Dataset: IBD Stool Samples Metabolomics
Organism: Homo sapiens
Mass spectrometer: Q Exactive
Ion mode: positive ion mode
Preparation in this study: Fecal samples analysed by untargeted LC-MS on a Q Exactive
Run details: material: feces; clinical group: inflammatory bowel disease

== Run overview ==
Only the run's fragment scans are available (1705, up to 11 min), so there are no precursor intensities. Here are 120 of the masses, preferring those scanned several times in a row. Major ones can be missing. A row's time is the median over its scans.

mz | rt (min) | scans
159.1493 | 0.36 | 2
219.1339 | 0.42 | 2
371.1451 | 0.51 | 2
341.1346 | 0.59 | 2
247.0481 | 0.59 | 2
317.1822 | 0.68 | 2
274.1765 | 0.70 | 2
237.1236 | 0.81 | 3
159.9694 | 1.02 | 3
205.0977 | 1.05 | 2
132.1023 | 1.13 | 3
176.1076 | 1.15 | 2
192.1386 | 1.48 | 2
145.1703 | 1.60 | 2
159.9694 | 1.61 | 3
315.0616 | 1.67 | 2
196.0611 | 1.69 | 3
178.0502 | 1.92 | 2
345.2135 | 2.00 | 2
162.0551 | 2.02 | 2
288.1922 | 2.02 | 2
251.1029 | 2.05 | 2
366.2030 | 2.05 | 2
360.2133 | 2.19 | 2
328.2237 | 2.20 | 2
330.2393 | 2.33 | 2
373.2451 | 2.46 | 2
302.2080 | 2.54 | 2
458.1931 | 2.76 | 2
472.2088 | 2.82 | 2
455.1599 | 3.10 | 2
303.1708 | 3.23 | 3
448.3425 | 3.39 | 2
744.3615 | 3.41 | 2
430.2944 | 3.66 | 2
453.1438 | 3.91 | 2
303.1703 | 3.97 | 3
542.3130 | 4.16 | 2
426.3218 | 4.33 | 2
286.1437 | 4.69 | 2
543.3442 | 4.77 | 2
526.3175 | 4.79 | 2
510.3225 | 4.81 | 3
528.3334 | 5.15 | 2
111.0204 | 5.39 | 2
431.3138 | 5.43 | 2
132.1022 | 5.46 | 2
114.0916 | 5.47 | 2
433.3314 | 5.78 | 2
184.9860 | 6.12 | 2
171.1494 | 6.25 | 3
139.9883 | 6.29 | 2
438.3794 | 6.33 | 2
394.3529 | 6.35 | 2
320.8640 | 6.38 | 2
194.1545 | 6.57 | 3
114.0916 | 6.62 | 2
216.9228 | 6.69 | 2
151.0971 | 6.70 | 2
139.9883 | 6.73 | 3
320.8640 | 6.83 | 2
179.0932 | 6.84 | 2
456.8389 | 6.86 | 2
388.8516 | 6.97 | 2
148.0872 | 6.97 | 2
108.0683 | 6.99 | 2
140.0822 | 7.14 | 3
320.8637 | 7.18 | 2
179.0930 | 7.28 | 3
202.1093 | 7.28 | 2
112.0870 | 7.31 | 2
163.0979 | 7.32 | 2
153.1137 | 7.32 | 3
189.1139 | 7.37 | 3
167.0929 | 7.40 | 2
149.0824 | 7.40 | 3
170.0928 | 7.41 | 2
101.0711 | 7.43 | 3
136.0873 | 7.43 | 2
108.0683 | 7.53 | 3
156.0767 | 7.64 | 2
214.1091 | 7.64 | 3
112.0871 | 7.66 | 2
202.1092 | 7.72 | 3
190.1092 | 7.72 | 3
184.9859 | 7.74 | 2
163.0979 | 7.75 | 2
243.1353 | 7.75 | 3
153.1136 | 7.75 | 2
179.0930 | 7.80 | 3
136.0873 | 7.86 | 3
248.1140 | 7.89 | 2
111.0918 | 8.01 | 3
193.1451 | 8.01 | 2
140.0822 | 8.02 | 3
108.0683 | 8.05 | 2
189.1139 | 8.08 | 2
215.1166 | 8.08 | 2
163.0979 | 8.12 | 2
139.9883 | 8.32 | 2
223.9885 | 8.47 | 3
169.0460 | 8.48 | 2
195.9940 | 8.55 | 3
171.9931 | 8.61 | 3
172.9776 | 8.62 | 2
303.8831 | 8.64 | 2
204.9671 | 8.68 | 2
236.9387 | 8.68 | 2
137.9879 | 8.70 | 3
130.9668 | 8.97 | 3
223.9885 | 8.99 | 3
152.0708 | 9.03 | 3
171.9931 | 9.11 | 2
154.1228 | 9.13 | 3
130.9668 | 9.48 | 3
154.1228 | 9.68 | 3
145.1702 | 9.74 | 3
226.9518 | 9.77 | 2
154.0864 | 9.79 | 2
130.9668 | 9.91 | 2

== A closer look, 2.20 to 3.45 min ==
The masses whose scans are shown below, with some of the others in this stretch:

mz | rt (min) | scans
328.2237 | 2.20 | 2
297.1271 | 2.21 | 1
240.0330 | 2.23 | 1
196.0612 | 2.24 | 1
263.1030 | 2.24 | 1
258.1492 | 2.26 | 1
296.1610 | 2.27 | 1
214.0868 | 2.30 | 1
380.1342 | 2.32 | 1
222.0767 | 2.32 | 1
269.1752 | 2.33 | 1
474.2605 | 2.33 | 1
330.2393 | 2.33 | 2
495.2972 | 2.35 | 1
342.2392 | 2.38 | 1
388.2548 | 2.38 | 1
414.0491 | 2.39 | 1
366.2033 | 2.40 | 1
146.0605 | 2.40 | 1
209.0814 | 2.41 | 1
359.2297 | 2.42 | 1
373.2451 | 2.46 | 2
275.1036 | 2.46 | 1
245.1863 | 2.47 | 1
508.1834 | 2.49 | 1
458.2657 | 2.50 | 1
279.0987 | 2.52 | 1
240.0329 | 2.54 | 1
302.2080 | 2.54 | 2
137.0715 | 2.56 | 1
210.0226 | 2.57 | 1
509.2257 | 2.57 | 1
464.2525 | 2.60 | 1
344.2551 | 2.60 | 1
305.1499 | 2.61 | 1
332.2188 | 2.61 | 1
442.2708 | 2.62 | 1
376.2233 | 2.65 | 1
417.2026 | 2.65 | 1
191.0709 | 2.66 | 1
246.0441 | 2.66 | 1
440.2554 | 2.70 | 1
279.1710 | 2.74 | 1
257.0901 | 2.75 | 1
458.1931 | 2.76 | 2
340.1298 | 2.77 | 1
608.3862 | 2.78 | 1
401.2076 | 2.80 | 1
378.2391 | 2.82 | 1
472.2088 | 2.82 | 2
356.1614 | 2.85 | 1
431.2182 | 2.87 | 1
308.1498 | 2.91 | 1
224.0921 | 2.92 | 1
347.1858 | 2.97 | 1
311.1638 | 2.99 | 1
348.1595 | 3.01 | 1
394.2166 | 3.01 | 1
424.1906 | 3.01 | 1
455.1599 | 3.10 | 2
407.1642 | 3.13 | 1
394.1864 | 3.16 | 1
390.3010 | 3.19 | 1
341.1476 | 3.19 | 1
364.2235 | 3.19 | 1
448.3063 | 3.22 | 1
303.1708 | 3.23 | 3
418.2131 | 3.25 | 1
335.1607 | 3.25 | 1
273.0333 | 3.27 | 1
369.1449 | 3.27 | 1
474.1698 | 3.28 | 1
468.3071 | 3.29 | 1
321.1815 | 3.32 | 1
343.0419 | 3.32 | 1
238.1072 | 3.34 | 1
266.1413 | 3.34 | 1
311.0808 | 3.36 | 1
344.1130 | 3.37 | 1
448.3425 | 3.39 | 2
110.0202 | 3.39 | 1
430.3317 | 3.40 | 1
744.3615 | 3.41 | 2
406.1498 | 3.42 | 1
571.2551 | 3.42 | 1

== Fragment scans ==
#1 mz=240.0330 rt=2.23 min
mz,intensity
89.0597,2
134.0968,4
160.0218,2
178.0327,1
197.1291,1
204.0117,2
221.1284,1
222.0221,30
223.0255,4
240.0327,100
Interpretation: Losses from the precursor: H2O to 222.0221. Candidate ion formulas, none certain: C10H10NO4S+, score 0.71. The first would be C10H9NO4S as [M+H]+. If C10H10NO4S+: fragment formulas: 222.0221 C10H8NO3S+, 204.0117 C10H6NO2S+, 178.0327 C9H8NOS+, 160.0218 C9H6NS+. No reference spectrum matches.

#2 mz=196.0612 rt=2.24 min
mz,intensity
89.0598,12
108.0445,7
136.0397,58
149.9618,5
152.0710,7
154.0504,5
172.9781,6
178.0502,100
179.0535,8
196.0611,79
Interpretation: Level 3: C9H9NO4 | [M+H]+ | N-Acetyl Mesalazine or isomer | CC(=O)Nc1ccc(O)c(C(=O)O)c1.
Assigned peaks: m/z 108.0445 C6H6NO+ (C3H4O3 lost) | m/z 136.0397 C7H6NO2+ (C2H4O2 lost) | m/z 152.0710 C8H10NO2+ (CO2 lost) | m/z 154.0504 C7H8NO3+ (C2H2O lost) | m/z 178.0502 C9H8NO3+ (H2O lost) | m/z 196.0611 C9H10NO4+ (precursor)

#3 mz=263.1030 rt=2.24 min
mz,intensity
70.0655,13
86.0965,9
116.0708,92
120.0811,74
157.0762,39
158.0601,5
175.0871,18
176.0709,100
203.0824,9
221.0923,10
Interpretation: The ion is C13H15N2O4+.
Assigned peaks: m/z 70.0655 C4H8N+ | m/z 116.0708 C5H10NO2+ | m/z 120.0811 C8H10N+ | m/z 157.0762 C10H9N2+ | m/z 158.0601 C10H8NO+ | m/z 175.0871 C10H11N2O+ (C3H4O3 lost) | m/z 176.0709 C10H10NO2+ (C3H5NO2 lost) | m/z 203.0824 C11H11N2O2+ (C2H4O2 lost) | m/z 221.0923 C11H13N2O3+ (C2H2O lost)
Ranked candidates for C13H14N2O4 [M+H]+: CC(=O)N1C(C(=O)O)CC2(O)c3ccccc3NC12 0.15 | other 0.85

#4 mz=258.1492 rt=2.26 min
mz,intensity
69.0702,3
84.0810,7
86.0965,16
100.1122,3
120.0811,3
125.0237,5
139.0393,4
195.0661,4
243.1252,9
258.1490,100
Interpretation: Tentative composition C16H20NO2+.
Assigned peaks: m/z 69.0702 C5H9+ | m/z 84.0810 C5H10N+ | m/z 86.0965 C5H12N+ | m/z 100.1122 C6H14N+ | m/z 120.0811 C8H10N+ | m/z 243.1252 C15H17NO2+• | m/z 258.1490 C16H20NO2+ (precursor)

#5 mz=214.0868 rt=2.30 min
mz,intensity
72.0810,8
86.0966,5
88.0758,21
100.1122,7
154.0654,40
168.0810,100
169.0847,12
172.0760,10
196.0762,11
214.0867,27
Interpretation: The ion is C13H12NO2+.
Assigned peaks: m/z 154.0654 C11H8N+ (C2H4O2 lost) | m/z 168.0810 C12H10N+ (CH2O2 lost) | m/z 172.0760 C11H10NO+ (C2H2O lost) | m/z 196.0762 C13H10NO+ (H2O lost) | m/z 214.0867 C13H12NO2+ (precursor)

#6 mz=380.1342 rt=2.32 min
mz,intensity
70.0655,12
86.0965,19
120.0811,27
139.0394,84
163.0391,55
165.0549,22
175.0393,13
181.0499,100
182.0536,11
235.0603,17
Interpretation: The ion is C18H22NO8+.
Assigned peaks: m/z 139.0394 C7H7O3+ | m/z 163.0391 C9H7O3+ | m/z 165.0549 C9H9O3+ | m/z 175.0393 C10H7O3+ | m/z 181.0499 C9H9O4+ | m/z 235.0603 C12H11O5+

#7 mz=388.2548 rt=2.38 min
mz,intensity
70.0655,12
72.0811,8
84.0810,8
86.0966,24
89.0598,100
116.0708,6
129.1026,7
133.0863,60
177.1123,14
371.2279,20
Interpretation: The ion is C16H38NO9+.
Assigned peaks: m/z 89.0598 C4H9O2+ | m/z 133.0863 C6H13O3+ | m/z 177.1123 C8H17O4+ | m/z 371.2279 C16H35O9+ (NH3 lost)

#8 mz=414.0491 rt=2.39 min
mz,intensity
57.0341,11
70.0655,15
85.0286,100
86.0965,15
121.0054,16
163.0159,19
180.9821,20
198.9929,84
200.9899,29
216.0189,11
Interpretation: The ion is C12H23Cl3NO8+.
Assigned peaks: m/z 57.0341 C3H5O+ | m/z 85.0286 C4H5O2+ | m/z 121.0054 C4H6ClO2+ | m/z 163.0159 C6H8ClO3+ | m/z 180.9821 C6H7Cl2O2+ | m/z 198.9929 C6H9Cl2O3+ | m/z 216.0189 C6H12Cl2NO3+

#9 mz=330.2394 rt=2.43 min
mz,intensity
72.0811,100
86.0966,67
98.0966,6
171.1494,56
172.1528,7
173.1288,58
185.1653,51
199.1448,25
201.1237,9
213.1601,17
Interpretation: Likely formula C16H31N3O4 ([M+H]+, ion C16H32N3O4+).
Assigned peaks: m/z 72.0811 C4H10N+ | m/z 86.0966 C5H12N+ | m/z 98.0966 C6H12N+ | m/z 171.1494 C9H19N2O+ | m/z 173.1288 C8H17N2O2+ | m/z 185.1653 C10H21N2O+ | m/z 199.1448 C10H19N2O2+ | m/z 201.1237 C9H17N2O3+ | m/z 213.1601 C11H21N2O2+

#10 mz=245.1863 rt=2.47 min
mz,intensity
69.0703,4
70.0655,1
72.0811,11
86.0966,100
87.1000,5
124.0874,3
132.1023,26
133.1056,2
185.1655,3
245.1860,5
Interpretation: Level 2: H-Leu-Ile-OH | C12H24N2O3 | [M+H]+ | CCC(C)C(NC(=O)C(N)CC(C)C)C(=O)O Isomers are not excluded.
Assigned peaks: m/z 69.0703 C5H9+ | m/z 70.0655 C4H8N+ | m/z 72.0811 C4H10N+ | m/z 86.0966 C5H12N+ | m/z 132.1023 C6H14NO2+ | m/z 185.1655 C10H21N2O+ (C2H4O2 lost) | m/z 245.1860 C12H25N2O3+ (precursor)

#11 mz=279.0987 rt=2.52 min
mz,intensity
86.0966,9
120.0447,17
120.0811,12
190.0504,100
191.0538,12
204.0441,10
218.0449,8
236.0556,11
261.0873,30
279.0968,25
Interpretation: Likely formula C13H14N2O5 ([M+H]+, ion C13H15N2O5+).
Assigned peaks: m/z 120.0447 C7H6NO+ | m/z 120.0811 C8H10N+ | m/z 190.0504 C10H8NO3+ (C3H7NO2 lost) | m/z 218.0449 C11H8NO4+ (C2H7NO lost) | m/z 236.0556 C11H10NO5+ (C2H5N lost) | m/z 261.0873 C13H13N2O4+ (H2O lost) | m/z 279.0968 C13H15N2O5+ (precursor)

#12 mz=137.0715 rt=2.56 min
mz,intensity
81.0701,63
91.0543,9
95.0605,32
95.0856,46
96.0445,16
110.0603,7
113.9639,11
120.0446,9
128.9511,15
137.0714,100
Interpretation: The ion is C7H9N2O+.
Assigned peaks: m/z 81.0701 C6H9+ (CN2O lost) | m/z 95.0605 C5H7N2+ (C2H2O lost) | m/z 96.0445 C5H6NO+ (C2H3N lost) | m/z 110.0603 C6H8NO+ (HCN lost) | m/z 120.0446 C7H6NO+ (NH3 lost) | m/z 137.0714 C7H9N2O+ (precursor)

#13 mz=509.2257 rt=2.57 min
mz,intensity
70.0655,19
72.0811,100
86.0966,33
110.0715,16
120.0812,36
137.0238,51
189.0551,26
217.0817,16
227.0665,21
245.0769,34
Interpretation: Likely formula C23H32N4O9 ([M+H]+, ion C23H33N4O9+).
Assigned peaks: m/z 70.0655 C4H8N+ | m/z 72.0811 C4H10N+ | m/z 86.0966 C5H12N+ | m/z 110.0715 C5H8N3+ | m/z 120.0812 C8H10N+ | m/z 137.0238 C7H5O3+ | m/z 189.0551 C11H9O3+ | m/z 217.0817 C8H13N2O5+ | m/z 227.0665 C9H11N2O5+ | m/z 245.0769 C9H13N2O6+
Ranked candidates for C23H32N4O9 [M+H]+: CC(C)C(NC(=O)C(CC(=O)O)NC(=O)C(N)CCC(=O)O)C(=O)NC(Cc1ccccc1)C(=O)O (in silico) 0.17 | other 0.83

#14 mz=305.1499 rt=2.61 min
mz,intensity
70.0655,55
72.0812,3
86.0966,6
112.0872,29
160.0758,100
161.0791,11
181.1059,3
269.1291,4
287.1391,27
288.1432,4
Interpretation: Likely formula C16H20N2O4 ([M+H]+, ion C16H21N2O4+).
Assigned peaks: m/z 70.0655 C4H8N+ | m/z 86.0966 C5H12N+ | m/z 160.0758 C10H10NO+ | m/z 269.1291 C16H17N2O2+ (2 H2O lost) | m/z 287.1391 C16H19N2O3+ (H2O lost)
Ranked candidates for C16H20N2O4 [M+H]+: O=C(O)CCCCC(=O)NCCc1c[nH]c2ccc(O)cc12 (in silico) 0.20 | other 0.80

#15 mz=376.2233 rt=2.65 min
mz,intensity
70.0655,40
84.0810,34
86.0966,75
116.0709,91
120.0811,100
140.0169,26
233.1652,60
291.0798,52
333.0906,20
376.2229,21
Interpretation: Likely formula C20H29N3O4 ([M+H]+, ion C20H30N3O4+).
Assigned peaks: m/z 70.0655 C4H8N+ | m/z 84.0810 C5H10N+ | m/z 86.0966 C5H12N+ | m/z 116.0709 C5H10NO2+ | m/z 120.0811 C8H10N+ | m/z 233.1652 C14H21N2O+ | m/z 376.2229 C20H30N3O4+ (precursor)
Ranked candidates for C20H29N3O4 [M+H]+: Leu-Phe-Pro, CC(C)CC(N)C(=O)NC(Cc1ccccc1)C(=O)N1CCCC1C(=O)O 0.22 | Ile-Phe-Pro, CCC(C)C(N)C(=O)NC(Cc1ccccc1)C(=O)N1CCCC1C(=O)O 0.16 | Phe-Leu-Pro, CC(C)CC(NC(=O)C(N)Cc1ccccc1)C(=O)N1CCCC1C(=O)O 0.09 | Phe-Ile-Pro, CCC(C)C(NC(=O)C(N)Cc1ccccc1)C(=O)N1CCCC1C(=O)O 0.05 | other 0.48

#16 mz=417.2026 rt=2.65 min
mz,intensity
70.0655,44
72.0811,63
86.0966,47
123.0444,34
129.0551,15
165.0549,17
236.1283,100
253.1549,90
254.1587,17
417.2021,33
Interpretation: Likely formula C22H28N2O6 ([M+H]+, ion C22H29N2O6+).
Assigned peaks: m/z 70.0655 C4H8N+ | m/z 72.0811 C4H10N+ | m/z 86.0966 C5H12N+ | m/z 123.0444 C7H7O2+ | m/z 129.0551 C6H9O3+ | m/z 165.0549 C9H9O3+ | m/z 236.1283 C13H18NO3+ | m/z 253.1549 C13H21N2O3+ | m/z 417.2021 C22H29N2O6+ (precursor)
Ranked candidates for C22H28N2O6 [M+H]+: O=C(CCc1ccc(O)c(O)c1)NCCCCNC(=O)CCc1ccc(O)c(O)c1 (in silico) 0.20 | O=C(CCc1ccc(O)cc1O)NCCCCNC(=O)CCc1ccc(O)cc1O 0.04 | other 0.76

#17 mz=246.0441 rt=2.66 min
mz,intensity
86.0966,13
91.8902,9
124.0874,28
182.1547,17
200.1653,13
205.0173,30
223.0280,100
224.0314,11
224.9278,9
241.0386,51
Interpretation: No confident formula. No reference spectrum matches.

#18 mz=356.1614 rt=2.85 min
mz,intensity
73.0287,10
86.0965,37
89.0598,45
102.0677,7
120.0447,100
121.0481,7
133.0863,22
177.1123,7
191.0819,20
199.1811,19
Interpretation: By mass alone: 133.0863 C6H13O3+, 89.0598 C4H9O2+, 86.0965 C5H12N+, 73.0287 C3H5O2+. Often a marker: 133.0863 (polyethylene glycol unit), 89.0598 (polyethylene glycol unit), 86.0965 (leucine or isoleucine immonium); isomers are possible. Candidate ion formulas, none certain: C19H22N3O4+, score 0.08. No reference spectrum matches.

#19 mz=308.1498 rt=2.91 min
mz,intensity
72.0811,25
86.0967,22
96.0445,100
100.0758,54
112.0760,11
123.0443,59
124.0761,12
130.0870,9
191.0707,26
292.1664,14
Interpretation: Tentative composition C16H22NO5+.
Assigned peaks: m/z 72.0811 C4H10N+ | m/z 86.0967 C5H12N+ | m/z 96.0445 C5H6NO+ | m/z 100.0758 C5H10NO+ | m/z 112.0760 C6H10NO+ | m/z 123.0443 C7H7O2+ | m/z 124.0761 C7H10NO+ | m/z 130.0870 C6H12NO2+ | m/z 191.0707 C11H11O3+

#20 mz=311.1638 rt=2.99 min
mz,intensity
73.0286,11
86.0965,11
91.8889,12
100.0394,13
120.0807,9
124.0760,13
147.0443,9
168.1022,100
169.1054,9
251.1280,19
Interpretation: By mass alone: 124.0760 C7H10NO+, 120.0807 C8H10N+, 100.0394 C4H6NO2+, 86.0965 C5H12N+, 73.0286 C3H5O2+. No confident formula. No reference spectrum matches.

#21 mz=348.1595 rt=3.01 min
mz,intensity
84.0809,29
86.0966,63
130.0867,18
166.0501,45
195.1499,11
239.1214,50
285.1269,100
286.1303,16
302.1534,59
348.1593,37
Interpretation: Tentative composition C14H26N3O5S+.
Assigned peaks: m/z 84.0809 C5H10N+ | m/z 86.0966 C5H12N+ | m/z 130.0867 C6H12NO2+ | m/z 166.0501 C8H8NO3+ | m/z 195.1499 C11H19N2O+ | m/z 239.1214 C12H19N2OS+ | m/z 285.1269 C13H21N2O3S+ (CH5NO2 lost) | m/z 302.1534 C13H24N3O3S+ (CH2O2 lost) | m/z 348.1593 C14H26N3O5S+ (precursor)

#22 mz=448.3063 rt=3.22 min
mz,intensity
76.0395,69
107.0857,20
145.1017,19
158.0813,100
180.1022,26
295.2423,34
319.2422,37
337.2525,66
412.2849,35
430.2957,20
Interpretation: The ion is C26H42NO5+.
Assigned peaks: m/z 76.0395 C2H6NO2+ | m/z 107.0857 C8H11+ | m/z 145.1017 C11H13+ | m/z 158.0813 C7H12NO3+ | m/z 180.1022 C10H14NO2+ | m/z 295.2423 C22H31+ | m/z 319.2422 C24H31+ | m/z 337.2525 C24H33O+ | m/z 412.2849 C26H38NO3+ (2 H2O lost) | m/z 430.2957 C26H40NO4+ (H2O lost)

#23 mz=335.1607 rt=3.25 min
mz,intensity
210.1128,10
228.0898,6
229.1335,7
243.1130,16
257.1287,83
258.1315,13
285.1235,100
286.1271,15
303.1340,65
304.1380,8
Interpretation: Likely formula C17H22N2O5 ([M+H]+, ion C17H23N2O5+).
Assigned peaks: m/z 210.1128 C11H16NO3+ | m/z 229.1335 C14H17N2O+ | m/z 243.1130 C14H15N2O2+ (C3H8O3 lost) | m/z 257.1287 C15H17N2O2+ (C2H6O3 lost) | m/z 285.1235 C16H17N2O3+ | m/z 303.1340 C16H19N2O4+ (CH4O lost)

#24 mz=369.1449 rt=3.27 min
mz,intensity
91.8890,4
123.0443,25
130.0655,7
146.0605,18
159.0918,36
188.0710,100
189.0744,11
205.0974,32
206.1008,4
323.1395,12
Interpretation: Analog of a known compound (O=C(CCc1ccccc1)NC(Cc1c[nH]c2ccccc12)C(=O)O); mass difference +31.9898, +O2. Ion C20H21N2O5+, neutral C20H20N2O5. The link is tentative.
Assigned peaks: m/z 123.0443 C7H7O2+ | m/z 130.0655 C9H8N+ | m/z 146.0605 C9H8NO+ | m/z 159.0918 C10H11N2+ | m/z 188.0710 C11H10NO2+ | m/z 205.0974 C11H13N2O2+ | m/z 323.1395 C19H19N2O3+ (CH2O2 lost)

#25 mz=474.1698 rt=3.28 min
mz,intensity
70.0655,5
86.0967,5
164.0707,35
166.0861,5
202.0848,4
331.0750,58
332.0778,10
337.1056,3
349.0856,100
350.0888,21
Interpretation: Candidate ion formulas, none certain: C17H29N3NaO11+, score 0.09. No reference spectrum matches.

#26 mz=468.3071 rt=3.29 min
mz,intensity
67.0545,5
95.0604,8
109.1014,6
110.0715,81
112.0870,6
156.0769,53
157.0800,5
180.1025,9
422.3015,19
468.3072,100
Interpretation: Likely formula C24H41N3O6 ([M+H]+, ion C24H42N3O6+).
Assigned peaks: m/z 67.0545 C5H7+ | m/z 95.0604 C5H7N2+ | m/z 109.1014 C8H13+ | m/z 110.0715 C5H8N3+ | m/z 112.0870 C5H10N3+ | m/z 156.0769 C6H10N3O2+ | m/z 180.1025 C10H14NO2+ | m/z 422.3015 C23H40N3O4+ (CH2O2 lost) | m/z 468.3072 C24H42N3O6+ (precursor)

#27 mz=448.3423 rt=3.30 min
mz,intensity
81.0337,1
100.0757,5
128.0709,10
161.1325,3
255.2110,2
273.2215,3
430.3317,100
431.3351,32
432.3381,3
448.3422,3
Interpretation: The ion is C27H46NO4+.
Assigned peaks: m/z 100.0757 C5H10NO+ | m/z 128.0709 C6H10NO2+ | m/z 430.3317 C27H44NO3+ (H2O lost) | m/z 448.3422 C27H46NO4+ (precursor)

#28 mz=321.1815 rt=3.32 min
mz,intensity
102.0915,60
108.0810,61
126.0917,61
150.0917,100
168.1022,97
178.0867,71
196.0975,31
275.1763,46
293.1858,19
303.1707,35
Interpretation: Likely formula C17H24N2O4 ([M+H]+, ion C17H25N2O4+).
Assigned peaks: m/z 102.0915 C5H12NO+ | m/z 108.0810 C7H10N+ | m/z 126.0917 C7H12NO+ | m/z 150.0917 C9H12NO+ | m/z 168.1022 C9H14NO2+ | m/z 178.0867 C10H12NO2+ | m/z 196.0975 C10H14NO3+ | m/z 275.1763 C16H23N2O2+ (CH2O2 lost) | m/z 293.1858 C16H25N2O3+ (CO lost) | m/z 303.1707 C17H23N2O3+ (H2O lost)

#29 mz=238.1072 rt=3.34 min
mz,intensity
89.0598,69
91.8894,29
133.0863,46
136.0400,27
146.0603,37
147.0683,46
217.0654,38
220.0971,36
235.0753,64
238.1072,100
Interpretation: Tentative composition C12H16NO4+.
Assigned peaks: m/z 89.0598 C4H9O2+ | m/z 133.0863 C6H13O3+ | m/z 136.0400 C7H6NO2+ | m/z 146.0603 C9H8NO+ (C3H8O3 lost) | m/z 147.0683 C9H9NO+• | m/z 220.0971 C12H14NO3+ (H2O lost) | m/z 238.1072 C12H16NO4+ (precursor)

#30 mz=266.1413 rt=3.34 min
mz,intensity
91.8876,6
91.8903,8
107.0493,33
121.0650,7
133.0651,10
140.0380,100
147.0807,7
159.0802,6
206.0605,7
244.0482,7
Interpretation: No confident formula. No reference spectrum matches.

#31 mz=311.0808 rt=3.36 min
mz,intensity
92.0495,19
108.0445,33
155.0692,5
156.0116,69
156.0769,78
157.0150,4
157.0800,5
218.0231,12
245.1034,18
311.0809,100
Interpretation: Putatively Sulfadimethoxine (C12H14N4O4S, [M+H]+): COc1cc(NS(=O)(=O)c2ccc(N)cc2)nc(OC)n1 The isomer Sulfadoxine (COc1ncnc(NS(=O)(=O)c2ccc(N)cc2)c1OC) fits about as well.
Assigned peaks: m/z 92.0495 C6H6N+ | m/z 108.0445 C6H6NO+ | m/z 156.0116 C6H6NO2S+ | m/z 156.0769 C6H10N3O2+ | m/z 218.0231 C6H8N3O4S+ (C6H7N lost) | m/z 245.1034 C12H13N4O2+ (H2O2S lost) | m/z 311.0809 C12H15N4O4S+ (precursor)

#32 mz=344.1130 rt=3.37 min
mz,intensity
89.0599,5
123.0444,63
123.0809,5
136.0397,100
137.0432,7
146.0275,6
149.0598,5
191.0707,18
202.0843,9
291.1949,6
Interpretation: Tentative composition C18H18NO6+.
Assigned peaks: m/z 89.0599 C4H9O2+ | m/z 123.0444 C7H7O2+ | m/z 123.0809 C8H11O+ | m/z 136.0397 C7H6NO2+ | m/z 149.0598 C9H9O2+ | m/z 191.0707 C11H11O3+

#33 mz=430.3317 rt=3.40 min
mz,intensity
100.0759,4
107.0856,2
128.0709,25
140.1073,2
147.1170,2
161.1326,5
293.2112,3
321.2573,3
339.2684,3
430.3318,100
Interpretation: The ion is C27H44NO3+.
Assigned peaks: m/z 100.0759 C5H10NO+ | m/z 107.0856 C8H11+ | m/z 128.0709 C6H10NO2+ | m/z 140.1073 C8H14NO+ | m/z 147.1170 C11H15+ | m/z 161.1326 C12H17+ | m/z 293.2112 C18H29O3+ | m/z 321.2573 C24H33+ | m/z 339.2684 C24H35O+ (C3H9NO2 lost) | m/z 430.3318 C27H44NO3+ (precursor)

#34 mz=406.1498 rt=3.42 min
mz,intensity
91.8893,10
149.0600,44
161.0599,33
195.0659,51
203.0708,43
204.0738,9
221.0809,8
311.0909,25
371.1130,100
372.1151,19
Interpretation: The ion is C20H24NO8+.
Assigned peaks: m/z 149.0600 C9H9O2+ | m/z 161.0599 C10H9O2+ | m/z 195.0659 C10H11O4+ | m/z 203.0708 C12H11O3+ | m/z 221.0809 C12H13O4+ | m/z 371.1130 C20H19O7+ (H2O + NH3 lost)

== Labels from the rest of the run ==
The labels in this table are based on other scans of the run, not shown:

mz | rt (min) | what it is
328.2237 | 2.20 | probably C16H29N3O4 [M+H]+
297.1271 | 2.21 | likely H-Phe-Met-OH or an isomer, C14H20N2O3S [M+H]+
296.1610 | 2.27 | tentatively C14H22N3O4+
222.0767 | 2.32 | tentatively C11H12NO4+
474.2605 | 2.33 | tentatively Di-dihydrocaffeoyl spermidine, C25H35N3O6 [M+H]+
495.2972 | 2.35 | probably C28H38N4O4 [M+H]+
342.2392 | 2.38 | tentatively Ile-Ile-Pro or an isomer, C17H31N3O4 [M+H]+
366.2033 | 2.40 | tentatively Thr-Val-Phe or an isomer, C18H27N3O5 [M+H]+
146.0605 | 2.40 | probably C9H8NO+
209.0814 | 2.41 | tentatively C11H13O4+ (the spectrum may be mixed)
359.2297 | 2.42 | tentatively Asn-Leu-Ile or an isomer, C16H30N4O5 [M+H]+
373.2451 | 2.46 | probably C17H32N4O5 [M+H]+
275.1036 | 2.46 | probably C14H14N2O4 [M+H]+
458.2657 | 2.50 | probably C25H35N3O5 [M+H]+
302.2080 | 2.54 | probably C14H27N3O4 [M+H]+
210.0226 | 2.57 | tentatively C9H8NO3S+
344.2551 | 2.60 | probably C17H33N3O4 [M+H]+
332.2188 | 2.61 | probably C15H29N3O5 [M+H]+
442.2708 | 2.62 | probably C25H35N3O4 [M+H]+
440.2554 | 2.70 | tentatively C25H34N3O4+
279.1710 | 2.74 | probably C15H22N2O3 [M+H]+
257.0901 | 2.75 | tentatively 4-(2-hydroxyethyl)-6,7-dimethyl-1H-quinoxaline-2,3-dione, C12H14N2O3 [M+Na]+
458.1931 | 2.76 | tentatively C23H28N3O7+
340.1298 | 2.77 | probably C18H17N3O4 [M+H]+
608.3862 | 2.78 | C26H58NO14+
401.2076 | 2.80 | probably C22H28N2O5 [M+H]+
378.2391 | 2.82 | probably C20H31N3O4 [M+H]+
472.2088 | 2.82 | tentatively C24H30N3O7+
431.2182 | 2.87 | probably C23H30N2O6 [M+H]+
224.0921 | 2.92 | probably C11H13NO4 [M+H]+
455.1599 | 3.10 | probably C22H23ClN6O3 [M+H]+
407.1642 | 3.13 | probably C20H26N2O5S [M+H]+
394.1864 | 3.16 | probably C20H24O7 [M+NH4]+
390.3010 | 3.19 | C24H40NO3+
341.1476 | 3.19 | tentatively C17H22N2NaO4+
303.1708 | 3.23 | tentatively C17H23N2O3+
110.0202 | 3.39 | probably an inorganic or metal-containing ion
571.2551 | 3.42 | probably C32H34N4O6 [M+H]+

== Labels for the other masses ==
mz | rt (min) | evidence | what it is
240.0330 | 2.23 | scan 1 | no label
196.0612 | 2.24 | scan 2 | tentatively N-Acetyl Mesalazine or an isomer, C9H9NO4 [M+H]+
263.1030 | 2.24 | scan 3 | C13H15N2O4+
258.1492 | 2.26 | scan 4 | tentatively C16H20NO2+
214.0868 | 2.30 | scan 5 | C13H12NO2+
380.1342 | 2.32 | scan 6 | C18H22NO8+
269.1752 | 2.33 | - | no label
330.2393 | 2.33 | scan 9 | probably C16H31N3O4 [M+H]+
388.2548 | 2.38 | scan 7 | C16H38NO9+
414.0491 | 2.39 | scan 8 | C12H23Cl3NO8+
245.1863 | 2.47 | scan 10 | putatively H-Leu-Ile-OH or an isomer, C12H24N2O3 [M+H]+
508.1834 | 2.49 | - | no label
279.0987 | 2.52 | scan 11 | probably C13H14N2O5 [M+H]+
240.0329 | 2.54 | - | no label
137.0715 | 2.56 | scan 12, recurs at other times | C7H9N2O+ (perhaps background, or a peak's tail)
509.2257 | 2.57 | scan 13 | probably C23H32N4O9 [M+H]+
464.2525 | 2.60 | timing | probably [M+Na]+ of the molecule that gives 442.2708 (C25H35N3O4)
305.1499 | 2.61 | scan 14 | probably C16H20N2O4 [M+H]+
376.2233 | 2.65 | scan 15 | probably C20H29N3O4 [M+H]+
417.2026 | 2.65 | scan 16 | probably C22H28N2O6 [M+H]+
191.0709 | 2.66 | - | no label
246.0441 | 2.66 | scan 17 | no label
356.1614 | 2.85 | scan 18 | no label
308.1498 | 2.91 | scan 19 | tentatively C16H22NO5+
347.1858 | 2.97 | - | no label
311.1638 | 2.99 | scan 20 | no label
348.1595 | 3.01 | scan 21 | tentatively C14H26N3O5S+
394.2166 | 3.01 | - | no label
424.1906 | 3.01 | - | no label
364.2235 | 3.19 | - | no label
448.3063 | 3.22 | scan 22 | C26H42NO5+
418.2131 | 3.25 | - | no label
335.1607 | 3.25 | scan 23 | probably C17H22N2O5 [M+H]+
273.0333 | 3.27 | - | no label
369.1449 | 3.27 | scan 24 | C20H21N2O5+
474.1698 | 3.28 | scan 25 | no label
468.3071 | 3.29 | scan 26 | probably C24H41N3O6 [M+H]+
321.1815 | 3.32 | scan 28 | probably C17H24N2O4 [M+H]+
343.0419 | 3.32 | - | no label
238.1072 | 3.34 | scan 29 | tentatively C12H16NO4+
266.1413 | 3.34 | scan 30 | no label
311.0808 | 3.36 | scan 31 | putatively Sulfadimethoxine or an isomer, C12H14N4O4S [M+H]+, often an added standard
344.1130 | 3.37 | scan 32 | tentatively C18H18NO6+
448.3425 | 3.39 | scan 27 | C27H46NO4+
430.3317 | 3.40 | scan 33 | C27H44NO3+
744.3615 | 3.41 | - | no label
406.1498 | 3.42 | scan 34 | C20H24NO8+

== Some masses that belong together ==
- At 2.62 min, 2 masses probably come from one molecule, C25H35N3O4: 442.2708 [M+H]+ and 464.2525 [M+Na]+.